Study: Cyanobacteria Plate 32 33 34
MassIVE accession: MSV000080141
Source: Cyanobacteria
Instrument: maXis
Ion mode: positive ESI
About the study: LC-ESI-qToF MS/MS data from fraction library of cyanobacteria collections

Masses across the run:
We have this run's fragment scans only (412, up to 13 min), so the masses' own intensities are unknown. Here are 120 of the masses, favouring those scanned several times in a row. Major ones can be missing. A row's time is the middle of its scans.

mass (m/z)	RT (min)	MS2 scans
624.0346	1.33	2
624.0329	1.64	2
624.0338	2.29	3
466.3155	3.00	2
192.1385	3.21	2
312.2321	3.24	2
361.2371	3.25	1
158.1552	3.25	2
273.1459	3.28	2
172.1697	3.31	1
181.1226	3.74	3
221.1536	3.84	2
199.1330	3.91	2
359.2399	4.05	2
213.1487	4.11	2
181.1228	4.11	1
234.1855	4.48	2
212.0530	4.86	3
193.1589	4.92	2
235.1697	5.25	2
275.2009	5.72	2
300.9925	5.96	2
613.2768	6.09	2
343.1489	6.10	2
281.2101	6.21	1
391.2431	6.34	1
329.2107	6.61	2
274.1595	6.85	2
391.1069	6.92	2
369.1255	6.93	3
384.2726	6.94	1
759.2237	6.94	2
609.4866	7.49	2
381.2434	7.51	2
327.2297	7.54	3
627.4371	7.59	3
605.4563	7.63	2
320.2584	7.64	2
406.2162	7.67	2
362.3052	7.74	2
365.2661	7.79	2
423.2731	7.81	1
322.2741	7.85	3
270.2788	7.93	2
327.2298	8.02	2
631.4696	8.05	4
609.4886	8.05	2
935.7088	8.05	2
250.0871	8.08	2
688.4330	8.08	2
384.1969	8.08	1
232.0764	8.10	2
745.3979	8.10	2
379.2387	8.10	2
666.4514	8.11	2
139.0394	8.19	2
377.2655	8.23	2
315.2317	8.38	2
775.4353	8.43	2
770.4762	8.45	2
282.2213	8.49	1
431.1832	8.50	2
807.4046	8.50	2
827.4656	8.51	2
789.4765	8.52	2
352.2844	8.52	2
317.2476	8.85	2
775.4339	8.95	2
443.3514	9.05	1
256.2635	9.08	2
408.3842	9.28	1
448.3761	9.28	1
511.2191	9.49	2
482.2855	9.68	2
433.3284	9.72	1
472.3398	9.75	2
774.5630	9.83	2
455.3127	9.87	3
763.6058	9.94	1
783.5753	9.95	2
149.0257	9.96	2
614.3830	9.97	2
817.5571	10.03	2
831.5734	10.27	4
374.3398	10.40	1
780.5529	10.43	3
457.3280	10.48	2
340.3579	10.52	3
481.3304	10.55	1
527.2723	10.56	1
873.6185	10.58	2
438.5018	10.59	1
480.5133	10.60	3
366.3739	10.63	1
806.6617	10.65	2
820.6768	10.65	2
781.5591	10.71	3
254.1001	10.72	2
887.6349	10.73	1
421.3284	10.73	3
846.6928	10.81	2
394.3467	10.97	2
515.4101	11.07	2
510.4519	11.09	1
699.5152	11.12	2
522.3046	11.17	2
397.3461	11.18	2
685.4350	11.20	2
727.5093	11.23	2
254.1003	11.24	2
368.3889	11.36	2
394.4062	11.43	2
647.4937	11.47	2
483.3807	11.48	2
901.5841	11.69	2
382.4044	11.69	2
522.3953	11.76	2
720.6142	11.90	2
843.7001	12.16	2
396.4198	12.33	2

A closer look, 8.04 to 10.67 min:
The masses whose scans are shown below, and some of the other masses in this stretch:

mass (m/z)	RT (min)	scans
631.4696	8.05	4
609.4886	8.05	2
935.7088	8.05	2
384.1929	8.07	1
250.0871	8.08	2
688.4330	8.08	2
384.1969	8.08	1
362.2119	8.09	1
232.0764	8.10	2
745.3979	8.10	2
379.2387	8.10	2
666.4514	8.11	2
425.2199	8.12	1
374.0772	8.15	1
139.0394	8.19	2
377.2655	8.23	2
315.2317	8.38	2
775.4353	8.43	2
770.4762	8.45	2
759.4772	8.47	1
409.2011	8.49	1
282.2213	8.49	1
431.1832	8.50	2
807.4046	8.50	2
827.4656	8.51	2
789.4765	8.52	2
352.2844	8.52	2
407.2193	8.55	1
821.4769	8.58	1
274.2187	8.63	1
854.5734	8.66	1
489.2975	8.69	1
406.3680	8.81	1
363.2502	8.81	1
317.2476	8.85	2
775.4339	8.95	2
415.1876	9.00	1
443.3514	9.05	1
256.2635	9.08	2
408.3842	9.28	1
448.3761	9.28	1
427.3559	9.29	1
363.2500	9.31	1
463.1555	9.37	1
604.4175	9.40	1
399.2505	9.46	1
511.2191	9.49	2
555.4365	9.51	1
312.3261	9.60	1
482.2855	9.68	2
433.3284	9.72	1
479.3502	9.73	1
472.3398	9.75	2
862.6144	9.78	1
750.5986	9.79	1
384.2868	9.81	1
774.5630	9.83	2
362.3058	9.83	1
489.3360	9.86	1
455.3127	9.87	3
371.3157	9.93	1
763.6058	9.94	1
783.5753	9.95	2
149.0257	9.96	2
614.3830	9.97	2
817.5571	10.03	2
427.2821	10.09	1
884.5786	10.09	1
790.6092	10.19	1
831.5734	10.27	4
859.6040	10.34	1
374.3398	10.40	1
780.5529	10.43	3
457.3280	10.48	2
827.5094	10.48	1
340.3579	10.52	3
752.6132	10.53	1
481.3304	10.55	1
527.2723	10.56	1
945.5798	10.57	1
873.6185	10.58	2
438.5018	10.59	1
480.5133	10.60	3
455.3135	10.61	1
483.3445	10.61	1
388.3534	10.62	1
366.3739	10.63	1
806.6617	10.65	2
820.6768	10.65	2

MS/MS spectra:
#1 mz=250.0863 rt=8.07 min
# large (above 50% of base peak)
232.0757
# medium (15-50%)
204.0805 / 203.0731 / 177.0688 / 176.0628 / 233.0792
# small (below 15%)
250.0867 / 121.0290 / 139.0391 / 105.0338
Formula C16H11NO2, ion [M+H]+. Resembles 2-Cyano-3,3-diphenylacrylic acid (N#CC(C(=O)O)=C(c1ccccc1)c1ccccc1) but not peak for peak; possibly an isomer.
Fragment ions:
  m/z 105.0338 C7H5O+
  m/z 176.0628 C14H8+•
  m/z 177.0688 C14H9+
  m/z 203.0731 C15H9N+•
  m/z 204.0805 C15H10N+
  m/z 232.0757 C16H10NO+
  m/z 250.0867 precursor

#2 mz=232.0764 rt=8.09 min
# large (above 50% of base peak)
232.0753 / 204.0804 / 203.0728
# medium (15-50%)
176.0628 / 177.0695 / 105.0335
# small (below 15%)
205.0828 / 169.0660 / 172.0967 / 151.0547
Comes out with scan 1, and the two masses fit one molecule, C16H11NO2, as [M+H]+ there and [M+H-H2O]+ here. So this ion is probably C16H10NO+.
Fragment ions:
  m/z 105.0335 C7H5O+
  m/z 151.0547 C12H7+
  m/z 176.0628 C14H8+•
  m/z 177.0695 C14H9+
  m/z 203.0728 C15H9N+•
  m/z 204.0804 C15H10N+
  m/z 232.0753 precursor
Chance of each structure:
  2-(10-oxoanthracen-9-ylidene)acetonitrile, N#CC=C1c2ccccc2C(=O)c2ccccc21 as [M+H]+ (18%)
  2-Cyano-3,3-diphenylacrylic acid, N#CC(C(=O)O)=C(c1ccccc1)c1ccccc1 as [M+H-H2O]+ (7%)
  none of these (75%)

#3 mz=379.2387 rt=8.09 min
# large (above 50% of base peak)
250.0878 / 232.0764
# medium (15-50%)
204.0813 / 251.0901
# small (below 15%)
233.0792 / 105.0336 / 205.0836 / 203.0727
Formula C24H27NO2, ion [M+NH4]+. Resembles Octocrylene (CCCCC(CC)COC(=O)C(C#N)=C(c1ccccc1)c1ccccc1) but not peak for peak; possibly an isomer. Class: Benzenoids > Benzene and substituted derivatives.
Fragment ions:
  m/z 105.0336 C7H5O+
  m/z 204.0813 C15H10N+
  m/z 250.0878 C16H12NO2+

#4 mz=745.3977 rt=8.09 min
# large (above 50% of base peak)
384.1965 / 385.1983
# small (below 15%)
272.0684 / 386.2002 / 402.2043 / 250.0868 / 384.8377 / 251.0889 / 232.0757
Elutes with scan 3, and together they fit one molecule, C24H27NO2, as [M+NH4]+ there and [2M+Na]+ here. So this ion is probably C48H54N2NaO4+.
Fragment ions:
  m/z 250.0868 C16H12NO2+
  m/z 272.0684 C16H11NNaO2+
  m/z 384.1965 C26H26NO2+

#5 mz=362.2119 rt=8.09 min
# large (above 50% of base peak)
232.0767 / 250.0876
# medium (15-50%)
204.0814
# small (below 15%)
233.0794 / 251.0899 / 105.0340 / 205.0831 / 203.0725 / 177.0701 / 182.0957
Comes out with scan 3, and the two masses fit one molecule, C24H27NO2, as [M+NH4]+ there and [M+H]+ here. Neutral formula C24H27NO2 ([M+H]+); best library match Octocrylene, SMILES CCCCC(CC)COC(=O)C(C#N)=C(c1ccccc1)c1ccccc1. Class: Benzenoids / Benzene and substituted derivatives.
Fragment ions:
  m/z 177.0701 C14H9+
  m/z 182.0957 C13H12N+
  m/z 204.0814 C15H10N+ from *C(C#N)=C(c1ccccc1)c1ccccc1
  m/z 232.0767 C16H10NO+ from *C(=O)C(C#N)=C(c1ccccc1)c1ccccc1
  m/z 250.0876 C16H12NO2+ from *OC(=O)C(C#N)=C(c1ccccc1)c1ccccc1

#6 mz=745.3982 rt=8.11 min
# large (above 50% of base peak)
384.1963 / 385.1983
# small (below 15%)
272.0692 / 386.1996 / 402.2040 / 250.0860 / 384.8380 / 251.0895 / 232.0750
Comes out with scan 5, and the two masses fit one molecule, C24H27NO2, as [M+H]+ there and [2M+Na]+ here. The ion is then C48H54N2NaO4+.
Fragment ions:
  m/z 250.0860 C16H12NO2+

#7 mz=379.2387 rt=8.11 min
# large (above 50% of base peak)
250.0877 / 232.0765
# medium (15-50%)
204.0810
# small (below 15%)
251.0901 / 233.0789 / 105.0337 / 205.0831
Elutes with scan 5, and together they fit one molecule, C24H27NO2, as [M+H]+ there and [M+NH4]+ here. C24H27NO2, seen as [M+NH4]+; assigned to Octocrylene, CCCCC(CC)COC(=O)C(C#N)=C(c1ccccc1)c1ccccc1. (p = 0.93). Likely class: Benzene and substituted derivatives.
Fragment ions:
  m/z 105.0337 C7H5O+
  m/z 204.0810 C15H10N+ from *C(C#N)=C(c1ccccc1)c1ccccc1
  m/z 250.0877 C16H12NO2+ from *OC(=O)C(C#N)=C(c1ccccc1)c1ccccc1
Chance of each structure for C24H27NO2 [M+NH4]+:
  Octocrylene, CCCCC(CC)COC(=O)C(C#N)=C(c1ccccc1)c1ccccc1 (93%)
  none of these (7%)

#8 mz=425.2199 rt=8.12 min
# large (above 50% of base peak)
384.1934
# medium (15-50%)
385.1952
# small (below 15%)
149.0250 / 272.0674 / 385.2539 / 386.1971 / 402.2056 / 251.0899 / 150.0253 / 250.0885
Best ion formula, uncertain: C26H30N2NaO2+. This ion alone may not settle the call. (p = 0.67).
Fragment ions:
  m/z 272.0674 C16H11NNaO2+

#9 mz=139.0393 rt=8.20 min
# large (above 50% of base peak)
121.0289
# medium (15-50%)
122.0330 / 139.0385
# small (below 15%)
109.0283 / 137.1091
Likely formula C7H6O3 ([M+H]+, ion C7H7O3+). (p = 0.94).
Fragment ions:
  m/z 121.0289 C7H5O2+
  m/z 139.0385 precursor
Chance of each structure for C7H6O3 [M+H]+:
  Salicylic acid, O=C(O)c1ccccc1O (36%)
  3-(furan-2-yl)prop-2-enoic acid, O=C(O)C=Cc1ccco1 (4%)
  none of these (60%)

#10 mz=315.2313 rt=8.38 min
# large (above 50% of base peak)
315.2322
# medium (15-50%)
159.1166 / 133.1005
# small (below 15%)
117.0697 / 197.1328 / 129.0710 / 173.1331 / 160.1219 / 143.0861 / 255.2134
Likely formula C21H30O2 ([M+H]+, ion C21H31O2+). (p = 0.90). Likely class: Prenol lipids.
Fragment ions:
  m/z 117.0697 C9H9+
  m/z 129.0710 C10H9+
  m/z 133.1005 C10H13+
  m/z 143.0861 C11H11+
  m/z 159.1166 C12H15+
  m/z 173.1331 C13H17+
  m/z 197.1328 C15H17+
  m/z 315.2322 precursor
Chance of each structure for C21H30O2 [M+H]+:
  Methyl dehydroabietate, COC(=O)C1(C)CCCC2(C)c3ccc(C(C)C)cc3CCC12 (45%)
  none of these (55%)

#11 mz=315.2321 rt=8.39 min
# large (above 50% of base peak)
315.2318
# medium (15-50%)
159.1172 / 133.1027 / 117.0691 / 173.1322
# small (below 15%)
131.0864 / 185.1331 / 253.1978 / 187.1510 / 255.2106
Likely formula C21H30O2 ([M+H]+, ion C21H31O2+). (p = 0.91). Likely class: Prenol lipids.
Fragment ions:
  m/z 117.0691 C9H9+
  m/z 131.0864 C10H11+
  m/z 159.1172 C12H15+
  m/z 173.1322 C13H17+
  m/z 185.1331 C14H17+
  m/z 255.2106 C19H27+
  m/z 315.2318 precursor
Chance of each structure for C21H30O2 [M+H]+:
  Methyl dehydroabietate, COC(=O)C1(C)CCCC2(C)c3ccc(C(C)C)cc3CCC12 (45%)
  none of these (55%)

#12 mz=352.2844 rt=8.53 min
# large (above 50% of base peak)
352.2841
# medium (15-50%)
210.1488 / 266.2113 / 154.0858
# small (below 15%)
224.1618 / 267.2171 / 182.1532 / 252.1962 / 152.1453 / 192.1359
Best ion formula, uncertain: C21H38NO3+. (p = 0.78).
Fragment ions:
  m/z 154.0858 C8H12NO2+
  m/z 182.1532 C11H20NO+
  m/z 210.1488 C12H20NO2+
  m/z 252.1962 C15H26NO2+
  m/z 266.2113 C16H28NO2+
  m/z 352.2841 precursor

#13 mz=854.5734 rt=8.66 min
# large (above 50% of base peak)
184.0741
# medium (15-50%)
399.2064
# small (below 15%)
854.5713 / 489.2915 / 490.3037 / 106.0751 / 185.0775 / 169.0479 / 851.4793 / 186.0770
Level 3: PC 42:10 | C50H80NO8P | [M+H]+.
Fragment ions:
  m/z 184.0741 C5H15NO4P+
  m/z 399.2064 C24H32O3P+
  m/z 854.5713 precursor

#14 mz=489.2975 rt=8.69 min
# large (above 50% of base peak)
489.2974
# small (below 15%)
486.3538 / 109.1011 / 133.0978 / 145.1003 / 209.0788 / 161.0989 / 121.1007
Best ion formula, uncertain: C30H42NaO4+. This ion alone may not settle the call. (p = 0.74).
Fragment ions:
  m/z 109.1011 C8H13+
  m/z 121.1007 C9H13+
  m/z 145.1003 C11H13+
  m/z 209.0788 C9H14NaO4+
  m/z 489.2974 precursor

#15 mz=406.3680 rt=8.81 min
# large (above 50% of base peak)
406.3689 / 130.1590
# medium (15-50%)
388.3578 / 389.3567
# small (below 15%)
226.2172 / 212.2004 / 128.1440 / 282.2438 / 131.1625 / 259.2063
Ion formula C26H48NO2+; adduct and structure open. (p = 0.92).
Fragment ions:
  m/z 128.1440 C8H18N+
  m/z 130.1590 C8H20N+
  m/z 212.2004 C13H26NO+
  m/z 226.2172 C14H28NO+
  m/z 282.2438 C17H32NO2+
  m/z 388.3578 C26H46NO+
  m/z 406.3689 precursor

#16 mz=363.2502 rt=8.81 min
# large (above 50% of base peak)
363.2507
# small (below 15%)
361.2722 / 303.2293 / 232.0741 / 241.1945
Best ion formula, uncertain: C20H36NaO4+.

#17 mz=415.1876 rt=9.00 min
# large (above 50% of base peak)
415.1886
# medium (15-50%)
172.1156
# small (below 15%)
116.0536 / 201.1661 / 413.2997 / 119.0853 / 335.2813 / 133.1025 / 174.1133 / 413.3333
Likely formula C18H36N2OS3 ([M+Na]+, ion C18H36N2NaOS3+). This ion alone may not settle the call. (p = 0.78).
Fragment ions:
  m/z 116.0536 C5H10NS+
  m/z 119.0853 C9H11+
  m/z 172.1156 C9H18NS+
  m/z 201.1661 C12H25S+
  m/z 415.1886 precursor

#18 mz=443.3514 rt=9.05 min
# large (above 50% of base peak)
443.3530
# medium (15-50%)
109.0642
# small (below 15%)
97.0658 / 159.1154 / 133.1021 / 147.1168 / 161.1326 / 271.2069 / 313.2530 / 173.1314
Likely formula C29H46O3 ([M+H]+, ion C29H47O3+). (p = 0.84). Likely class: Steroids and steroid derivatives.
Fragment ions:
  m/z 97.0658 C6H9O+
  m/z 109.0642 C7H9O+
  m/z 133.1021 C10H13+
  m/z 147.1168 C11H15+
  m/z 161.1326 C12H17+
  m/z 173.1314 C13H17+
  m/z 271.2069 C19H27O+
  m/z 313.2530 C22H33O+
  m/z 443.3530 precursor
Chance of each structure for C29H46O3 [M+H]+:
  C=CC(CCC(C)C1CCC2C3CCC4=CC(=O)CCC4(C)C3CCC12C)(OO)C(C)C (26%)
  CCC(CCC(C)C1CCC2C3CCC4=CC(=O)CCC4(C)C3CCC12C)C(C)C(=O)O (9%)
  Testosterone decanoate, CCCCCCCCCC(=O)OC1CCC2C3CCC4=CC(=O)CCC4(C)C3CCC12C (7%)
  none of these (58%)

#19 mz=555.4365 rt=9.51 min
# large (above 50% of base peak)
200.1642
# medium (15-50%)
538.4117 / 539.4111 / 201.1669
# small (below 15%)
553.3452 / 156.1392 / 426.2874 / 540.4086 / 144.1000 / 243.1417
Precursor loses NH3 to 538.4117. Fragments with one fitting formula: 156.1392 C9H18NO+.

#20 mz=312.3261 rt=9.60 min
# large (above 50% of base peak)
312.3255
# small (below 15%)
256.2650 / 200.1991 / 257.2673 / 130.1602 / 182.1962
Likely formula C20H41NO ([M+H]+, ion C20H42NO+). (p = 0.82). Likely class: Fatty Acyls.
Fragment ions:
  m/z 130.1602 C8H20N+
  m/z 256.2650 C16H34NO+
  m/z 312.3255 precursor

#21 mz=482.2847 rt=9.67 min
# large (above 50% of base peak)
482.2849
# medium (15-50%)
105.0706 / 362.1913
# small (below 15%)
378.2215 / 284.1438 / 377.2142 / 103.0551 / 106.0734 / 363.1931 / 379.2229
[M+H]+ of C36H35N; a weak lead is N,4-bis(1-phenylethyl)-N-[4-(1-phenylethyl)phenyl]aniline, CC(c1ccccc1)c1ccc(N(c2ccc(C(C)c3ccccc3)cc2)C(C)c2ccccc2)cc1 or something close to it. (p = 0.51).
Fragment ions:
  m/z 103.0551 C8H7+
  m/z 105.0706 C8H9+
  m/z 284.1438 C21H18N+
  m/z 362.1913 C27H24N+
  m/z 377.2142 C28H27N+•
  m/z 378.2215 C28H28N+
  m/z 482.2849 precursor
Chance of each structure for C36H35N [M+H]+:
  N,4-bis(1-phenylethyl)-N-[4-(1-phenylethyl)phenyl]aniline, CC(c1ccccc1)c1ccc(N(c2ccc(C(C)c3ccccc3)cc2)C(C)c2ccccc2)cc1 (34%)
  none of these (66%)

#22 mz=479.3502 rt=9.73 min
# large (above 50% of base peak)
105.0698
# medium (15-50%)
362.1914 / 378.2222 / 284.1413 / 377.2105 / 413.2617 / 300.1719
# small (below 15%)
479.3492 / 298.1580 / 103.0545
Fragments with one fitting formula: 105.0698 C8H9+, 103.0545 C8H7+.

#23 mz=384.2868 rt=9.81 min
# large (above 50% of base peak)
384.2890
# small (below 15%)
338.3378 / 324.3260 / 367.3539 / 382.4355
Ion formula C23H39NNaO2+; adduct and structure open. This ion alone may not settle the call.

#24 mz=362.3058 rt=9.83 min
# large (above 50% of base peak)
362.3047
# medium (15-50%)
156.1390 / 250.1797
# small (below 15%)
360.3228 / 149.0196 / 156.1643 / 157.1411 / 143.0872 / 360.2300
Ion formula C23H40NO2+; adduct and structure open. (p = 0.97).
Fragment ions:
  m/z 156.1390 C9H18NO+
  m/z 250.1797 C15H24NO2+
  m/z 362.3047 precursor

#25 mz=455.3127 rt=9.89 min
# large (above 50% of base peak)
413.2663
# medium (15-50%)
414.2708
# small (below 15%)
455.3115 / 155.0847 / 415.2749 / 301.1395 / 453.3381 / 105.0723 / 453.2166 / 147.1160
Best ion formula, uncertain: C27H44NaO4+. (p = 0.58).
Fragment ions:
  m/z 155.0847 C12H11+
  m/z 413.2663 C24H38NaO4+
  m/z 455.3115 precursor
Chance of each structure for C27H44O4 [M+Na]+:
  1-O-hexadecyl 2-O-propan-2-yl benzene-1,2-dicarboxylate, CCCCCCCCCCCCCCCCOC(=O)c1ccccc1C(=O)OC(C)C (29%)
  none of these (71%)

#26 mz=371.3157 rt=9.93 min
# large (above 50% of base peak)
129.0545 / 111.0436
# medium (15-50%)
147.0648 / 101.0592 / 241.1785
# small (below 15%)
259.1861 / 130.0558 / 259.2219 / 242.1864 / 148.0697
Neutral formula C22H42O4 ([M+H]+); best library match Di(2-ethylhexyl) adipate, SMILES CCCCC(CC)COC(=O)CCCCC(=O)OCC(CC)CCCC. Belongs to Fatty Acyls.
Fragment ions:
  m/z 101.0592 C5H9O2+
  m/z 111.0436 C6H7O2+
  m/z 129.0545 C6H9O3+
  m/z 147.0648 C6H11O4+
  m/z 241.1785 C14H25O3+ from *C(=O)CCCCC(=O)OCC(CC)CCCC

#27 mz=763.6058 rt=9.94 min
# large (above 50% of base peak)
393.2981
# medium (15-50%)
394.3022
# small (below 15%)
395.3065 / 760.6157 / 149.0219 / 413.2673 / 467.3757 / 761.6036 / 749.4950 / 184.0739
Comes out with scan 26, and the two masses fit one molecule, C22H42O4, as [M+H]+ there and [2M+Na]+ here. The ion is then C44H84NaO8+.
Fragment ions:
  m/z 149.0219 C6H6NaO3+
  m/z 467.3757 C28H51O5+

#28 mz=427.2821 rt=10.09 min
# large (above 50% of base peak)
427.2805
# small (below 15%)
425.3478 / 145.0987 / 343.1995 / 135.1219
Best ion formula, uncertain: C25H40NaO4+. A better scan would help confirm this.

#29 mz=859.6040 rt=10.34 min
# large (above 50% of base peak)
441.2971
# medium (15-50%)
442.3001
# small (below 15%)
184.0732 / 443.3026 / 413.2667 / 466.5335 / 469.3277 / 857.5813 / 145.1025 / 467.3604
Ion formula C52H84NaO8+; adduct and structure open. (p = 0.99). Likely class: Benzene and substituted derivatives.
Fragment ions:
  m/z 441.2971 C26H42NaO4+
  m/z 467.3604 C24H51O8+
  m/z 469.3277 C28H46NaO4+

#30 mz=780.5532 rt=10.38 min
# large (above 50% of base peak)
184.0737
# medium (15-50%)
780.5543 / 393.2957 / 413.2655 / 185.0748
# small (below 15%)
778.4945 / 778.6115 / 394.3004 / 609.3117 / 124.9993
Level 3: PC 36:5 | C44H78NO8P | [M+H]+.
Fragment ions:
  m/z 124.9993 C2H6O4P+
  m/z 184.0737 C5H15NO4P+
  m/z 413.2655 C19H42O7P+
  m/z 780.5543 precursor

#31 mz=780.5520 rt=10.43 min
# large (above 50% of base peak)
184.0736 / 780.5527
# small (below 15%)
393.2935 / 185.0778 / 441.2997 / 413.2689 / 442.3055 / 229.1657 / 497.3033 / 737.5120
Lipid: PC 36:5 (C44H78NO8P, [M+H]+).
Fragment ions:
  m/z 184.0736 C5H15NO4P+
  m/z 497.3033 C27H46O6P+
  m/z 737.5120 C42H74O8P+
  m/z 780.5527 precursor

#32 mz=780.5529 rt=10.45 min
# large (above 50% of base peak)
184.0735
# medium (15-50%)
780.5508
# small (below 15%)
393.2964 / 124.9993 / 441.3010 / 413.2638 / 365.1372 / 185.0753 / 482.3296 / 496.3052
Fragments are those of a phosphatidylcholine. Mass fits PC 36:5, C44H78NO8P, as [M+H]+.
Fragment ions:
  m/z 124.9993 C2H6O4P+
  m/z 184.0735 C5H15NO4P+
  m/z 413.2638 C19H42O7P+
  m/z 441.3010 C28H41O4+
  m/z 780.5508 precursor

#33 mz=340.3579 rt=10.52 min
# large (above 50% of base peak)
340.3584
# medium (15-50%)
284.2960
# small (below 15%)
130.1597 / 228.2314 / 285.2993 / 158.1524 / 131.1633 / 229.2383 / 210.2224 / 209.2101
Likely formula C22H45NO ([M+H]+, ion C22H46NO+). (p = 0.96). Likely class: Fatty Acyls.
Fragment ions:
  m/z 130.1597 C8H20N+
  m/z 210.2224 C14H28N+
  m/z 228.2314 C14H30NO+
  m/z 284.2960 C18H38NO+
  m/z 340.3584 precursor

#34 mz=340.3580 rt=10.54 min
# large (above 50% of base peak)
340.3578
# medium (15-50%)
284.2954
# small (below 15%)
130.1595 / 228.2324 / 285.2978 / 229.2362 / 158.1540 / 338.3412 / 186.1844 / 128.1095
Likely formula C22H45NO ([M+H]+, ion C22H46NO+). (p = 0.98). Likely class: Fatty Acyls.
Fragment ions:
  m/z 130.1595 C8H20N+
  m/z 158.1540 C9H20NO+
  m/z 186.1844 C11H24NO+
  m/z 228.2324 C14H30NO+
  m/z 284.2954 C18H38NO+
  m/z 340.3578 precursor

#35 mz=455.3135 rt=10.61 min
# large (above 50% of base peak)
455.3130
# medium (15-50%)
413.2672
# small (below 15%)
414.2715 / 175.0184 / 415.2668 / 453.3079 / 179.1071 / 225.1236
Best ion formula, uncertain: C27H44NaO4+. (p = 0.50).
Fragment ions:
  m/z 179.1071 C11H15O2+
  m/z 225.1236 C14H18NaO+
  m/z 413.2672 C24H38NaO4+

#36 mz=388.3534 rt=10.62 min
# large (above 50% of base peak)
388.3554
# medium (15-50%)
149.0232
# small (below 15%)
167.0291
Ion formula C24H47NNaO+; adduct and structure open. This ion alone may not settle the call.

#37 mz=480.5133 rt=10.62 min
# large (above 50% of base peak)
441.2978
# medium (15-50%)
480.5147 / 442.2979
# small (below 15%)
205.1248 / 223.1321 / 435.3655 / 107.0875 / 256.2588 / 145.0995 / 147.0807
Best ion formula, uncertain: C32H66NO+. Much of the strong signal is not assigned to this ion.

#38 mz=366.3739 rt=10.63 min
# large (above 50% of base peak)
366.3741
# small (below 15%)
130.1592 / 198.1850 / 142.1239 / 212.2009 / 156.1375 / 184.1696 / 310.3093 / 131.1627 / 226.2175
Likely formula C24H47NO ([M+H]+, ion C24H48NO+). (p = 0.98). Likely class: Fatty Acyls.
Fragment ions:
  m/z 130.1592 C8H20N+
  m/z 156.1375 C9H18NO+
  m/z 184.1696 C11H22NO+
  m/z 198.1850 C12H24NO+
  m/z 212.2009 C13H26NO+
  m/z 226.2175 C14H28NO+
  m/z 310.3093 C20H40NO+
  m/z 366.3741 precursor
Chance of each structure for C24H47NO [M+H]+:
  CCCCCCC=CCCCCCCCC(=O)NCCCCCCCC (in silico) (10%)
  none of these (90%)

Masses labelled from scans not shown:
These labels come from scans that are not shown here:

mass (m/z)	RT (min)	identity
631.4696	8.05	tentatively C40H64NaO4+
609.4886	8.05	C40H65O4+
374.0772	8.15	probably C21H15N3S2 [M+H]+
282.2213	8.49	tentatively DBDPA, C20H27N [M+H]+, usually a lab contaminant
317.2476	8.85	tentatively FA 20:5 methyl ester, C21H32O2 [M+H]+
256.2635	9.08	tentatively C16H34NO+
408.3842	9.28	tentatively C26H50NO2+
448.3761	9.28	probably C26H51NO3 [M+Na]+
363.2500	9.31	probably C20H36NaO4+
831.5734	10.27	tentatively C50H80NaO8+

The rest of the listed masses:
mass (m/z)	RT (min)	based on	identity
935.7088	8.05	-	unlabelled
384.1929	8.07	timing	probably [M+Na]+ of the molecule that gives 362.2119 (putatively Octocrylene), usually a lab contaminant
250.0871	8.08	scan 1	tentatively 2-Cyano-3,3-diphenylacrylic acid or an isomer, C16H11NO2 [M+H]+
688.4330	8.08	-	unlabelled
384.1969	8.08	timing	probably [M+Na]+ of the molecule that gives 362.2119 (putatively Octocrylene), usually a lab contaminant
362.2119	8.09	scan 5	putatively Octocrylene, C24H27NO2 [M+H]+, usually a lab contaminant
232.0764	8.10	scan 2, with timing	probably [M+H-H2O]+ of the molecule that gives 250.0871 (tentatively 2-Cyano-3,3-diphenylacrylic acid or an isomer)
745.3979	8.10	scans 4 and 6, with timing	probably [2M+Na]+ of the molecule that gives 362.2119 (putatively Octocrylene), usually a lab contaminant
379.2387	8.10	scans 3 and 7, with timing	probably [M+NH4]+ of the molecule that gives 362.2119 (putatively Octocrylene), usually a lab contaminant
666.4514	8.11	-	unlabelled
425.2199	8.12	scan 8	tentatively C26H30N2NaO2+
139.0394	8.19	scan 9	probably C7H6O3 [M+H]+
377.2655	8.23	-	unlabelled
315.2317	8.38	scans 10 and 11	probably C21H30O2 [M+H]+
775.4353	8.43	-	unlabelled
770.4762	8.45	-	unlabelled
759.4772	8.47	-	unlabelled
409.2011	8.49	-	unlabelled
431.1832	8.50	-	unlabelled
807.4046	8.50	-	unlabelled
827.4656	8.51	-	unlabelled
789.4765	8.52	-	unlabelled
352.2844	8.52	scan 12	tentatively C21H38NO3+
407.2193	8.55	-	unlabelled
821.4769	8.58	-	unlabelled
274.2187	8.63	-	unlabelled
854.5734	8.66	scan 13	PC 42:10, C50H80NO8P [M+H]+
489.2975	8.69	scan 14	tentatively C30H42NaO4+
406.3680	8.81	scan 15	C26H48NO2+
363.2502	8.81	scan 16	tentatively C20H36NaO4+
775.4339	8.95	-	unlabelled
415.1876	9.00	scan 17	probably C18H36N2OS3 [M+Na]+
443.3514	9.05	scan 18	probably C29H46O3 [M+H]+
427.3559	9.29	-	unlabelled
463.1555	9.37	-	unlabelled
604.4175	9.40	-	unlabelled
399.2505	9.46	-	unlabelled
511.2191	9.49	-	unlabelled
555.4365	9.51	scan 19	unlabelled
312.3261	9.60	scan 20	probably C20H41NO [M+H]+
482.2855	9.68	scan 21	tentatively N,4-bis(1-phenylethyl)-N-[4-(1-phenylethyl)phenyl]aniline or an isomer, C36H35N [M+H]+, usually a lab contaminant
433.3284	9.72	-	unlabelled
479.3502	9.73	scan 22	unlabelled
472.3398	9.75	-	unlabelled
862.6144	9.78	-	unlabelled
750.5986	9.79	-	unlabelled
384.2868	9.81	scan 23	probably C23H39NNaO2+
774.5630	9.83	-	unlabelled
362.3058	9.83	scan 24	C23H40NO2+
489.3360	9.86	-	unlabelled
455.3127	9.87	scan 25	tentatively C27H44NaO4+
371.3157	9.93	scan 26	putatively Di(2-ethylhexyl) adipate, C22H42O4 [M+H]+, usually a lab contaminant
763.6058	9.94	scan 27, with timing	probably [2M+Na]+ of the molecule that gives 371.3157 (putatively Di(2-ethylhexyl) adipate), usually a lab contaminant
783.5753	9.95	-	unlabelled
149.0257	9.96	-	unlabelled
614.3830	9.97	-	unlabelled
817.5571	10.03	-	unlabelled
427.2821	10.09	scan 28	tentatively C25H40NaO4+
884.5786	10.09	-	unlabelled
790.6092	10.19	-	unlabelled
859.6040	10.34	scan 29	C52H84NaO8+
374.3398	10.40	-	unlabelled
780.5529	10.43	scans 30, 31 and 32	PC 36:5, C44H78NO8P [M+H]+
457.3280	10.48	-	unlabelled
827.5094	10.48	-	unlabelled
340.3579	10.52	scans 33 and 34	probably C22H45NO [M+H]+
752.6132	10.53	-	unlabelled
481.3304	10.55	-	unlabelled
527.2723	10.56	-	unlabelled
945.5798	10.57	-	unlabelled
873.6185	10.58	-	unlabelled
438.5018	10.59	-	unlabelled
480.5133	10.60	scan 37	tentatively C32H66NO+ (the spectrum may be mixed)
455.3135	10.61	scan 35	tentatively C27H44NaO4+
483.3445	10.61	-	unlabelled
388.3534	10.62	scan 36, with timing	probably [M+Na]+ of the molecule that gives 366.3739 (C24H47NO)
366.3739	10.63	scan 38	probably C24H47NO [M+H]+
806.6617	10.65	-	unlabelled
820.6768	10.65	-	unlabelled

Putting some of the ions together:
- At 8.08 min, 2 masses probably come from one molecule, tentatively 2-Cyano-3,3-diphenylacrylic acid or an isomer (C16H11NO2): 250.0871 [M+H]+ and 232.0764 [M+H-H2O]+.
- At 8.09 min, 5 masses probably come from one molecule, putatively Octocrylene (C24H27NO2), usually a lab contaminant: 362.2119 [M+H]+, 384.1929 [M+Na]+, 384.1969 [M+Na]+, 379.2387 [M+NH4]+ and 745.3979 [2M+Na]+.
- At 9.93 min, 2 masses probably come from one molecule, putatively Di(2-ethylhexyl) adipate (C22H42O4), usually a lab contaminant: 371.3157 [M+H]+ and 763.6058 [2M+Na]+.
- At 10.63 min, 2 masses probably come from one molecule, C24H47NO: 366.3739 [M+H]+ and 388.3534 [M+Na]+.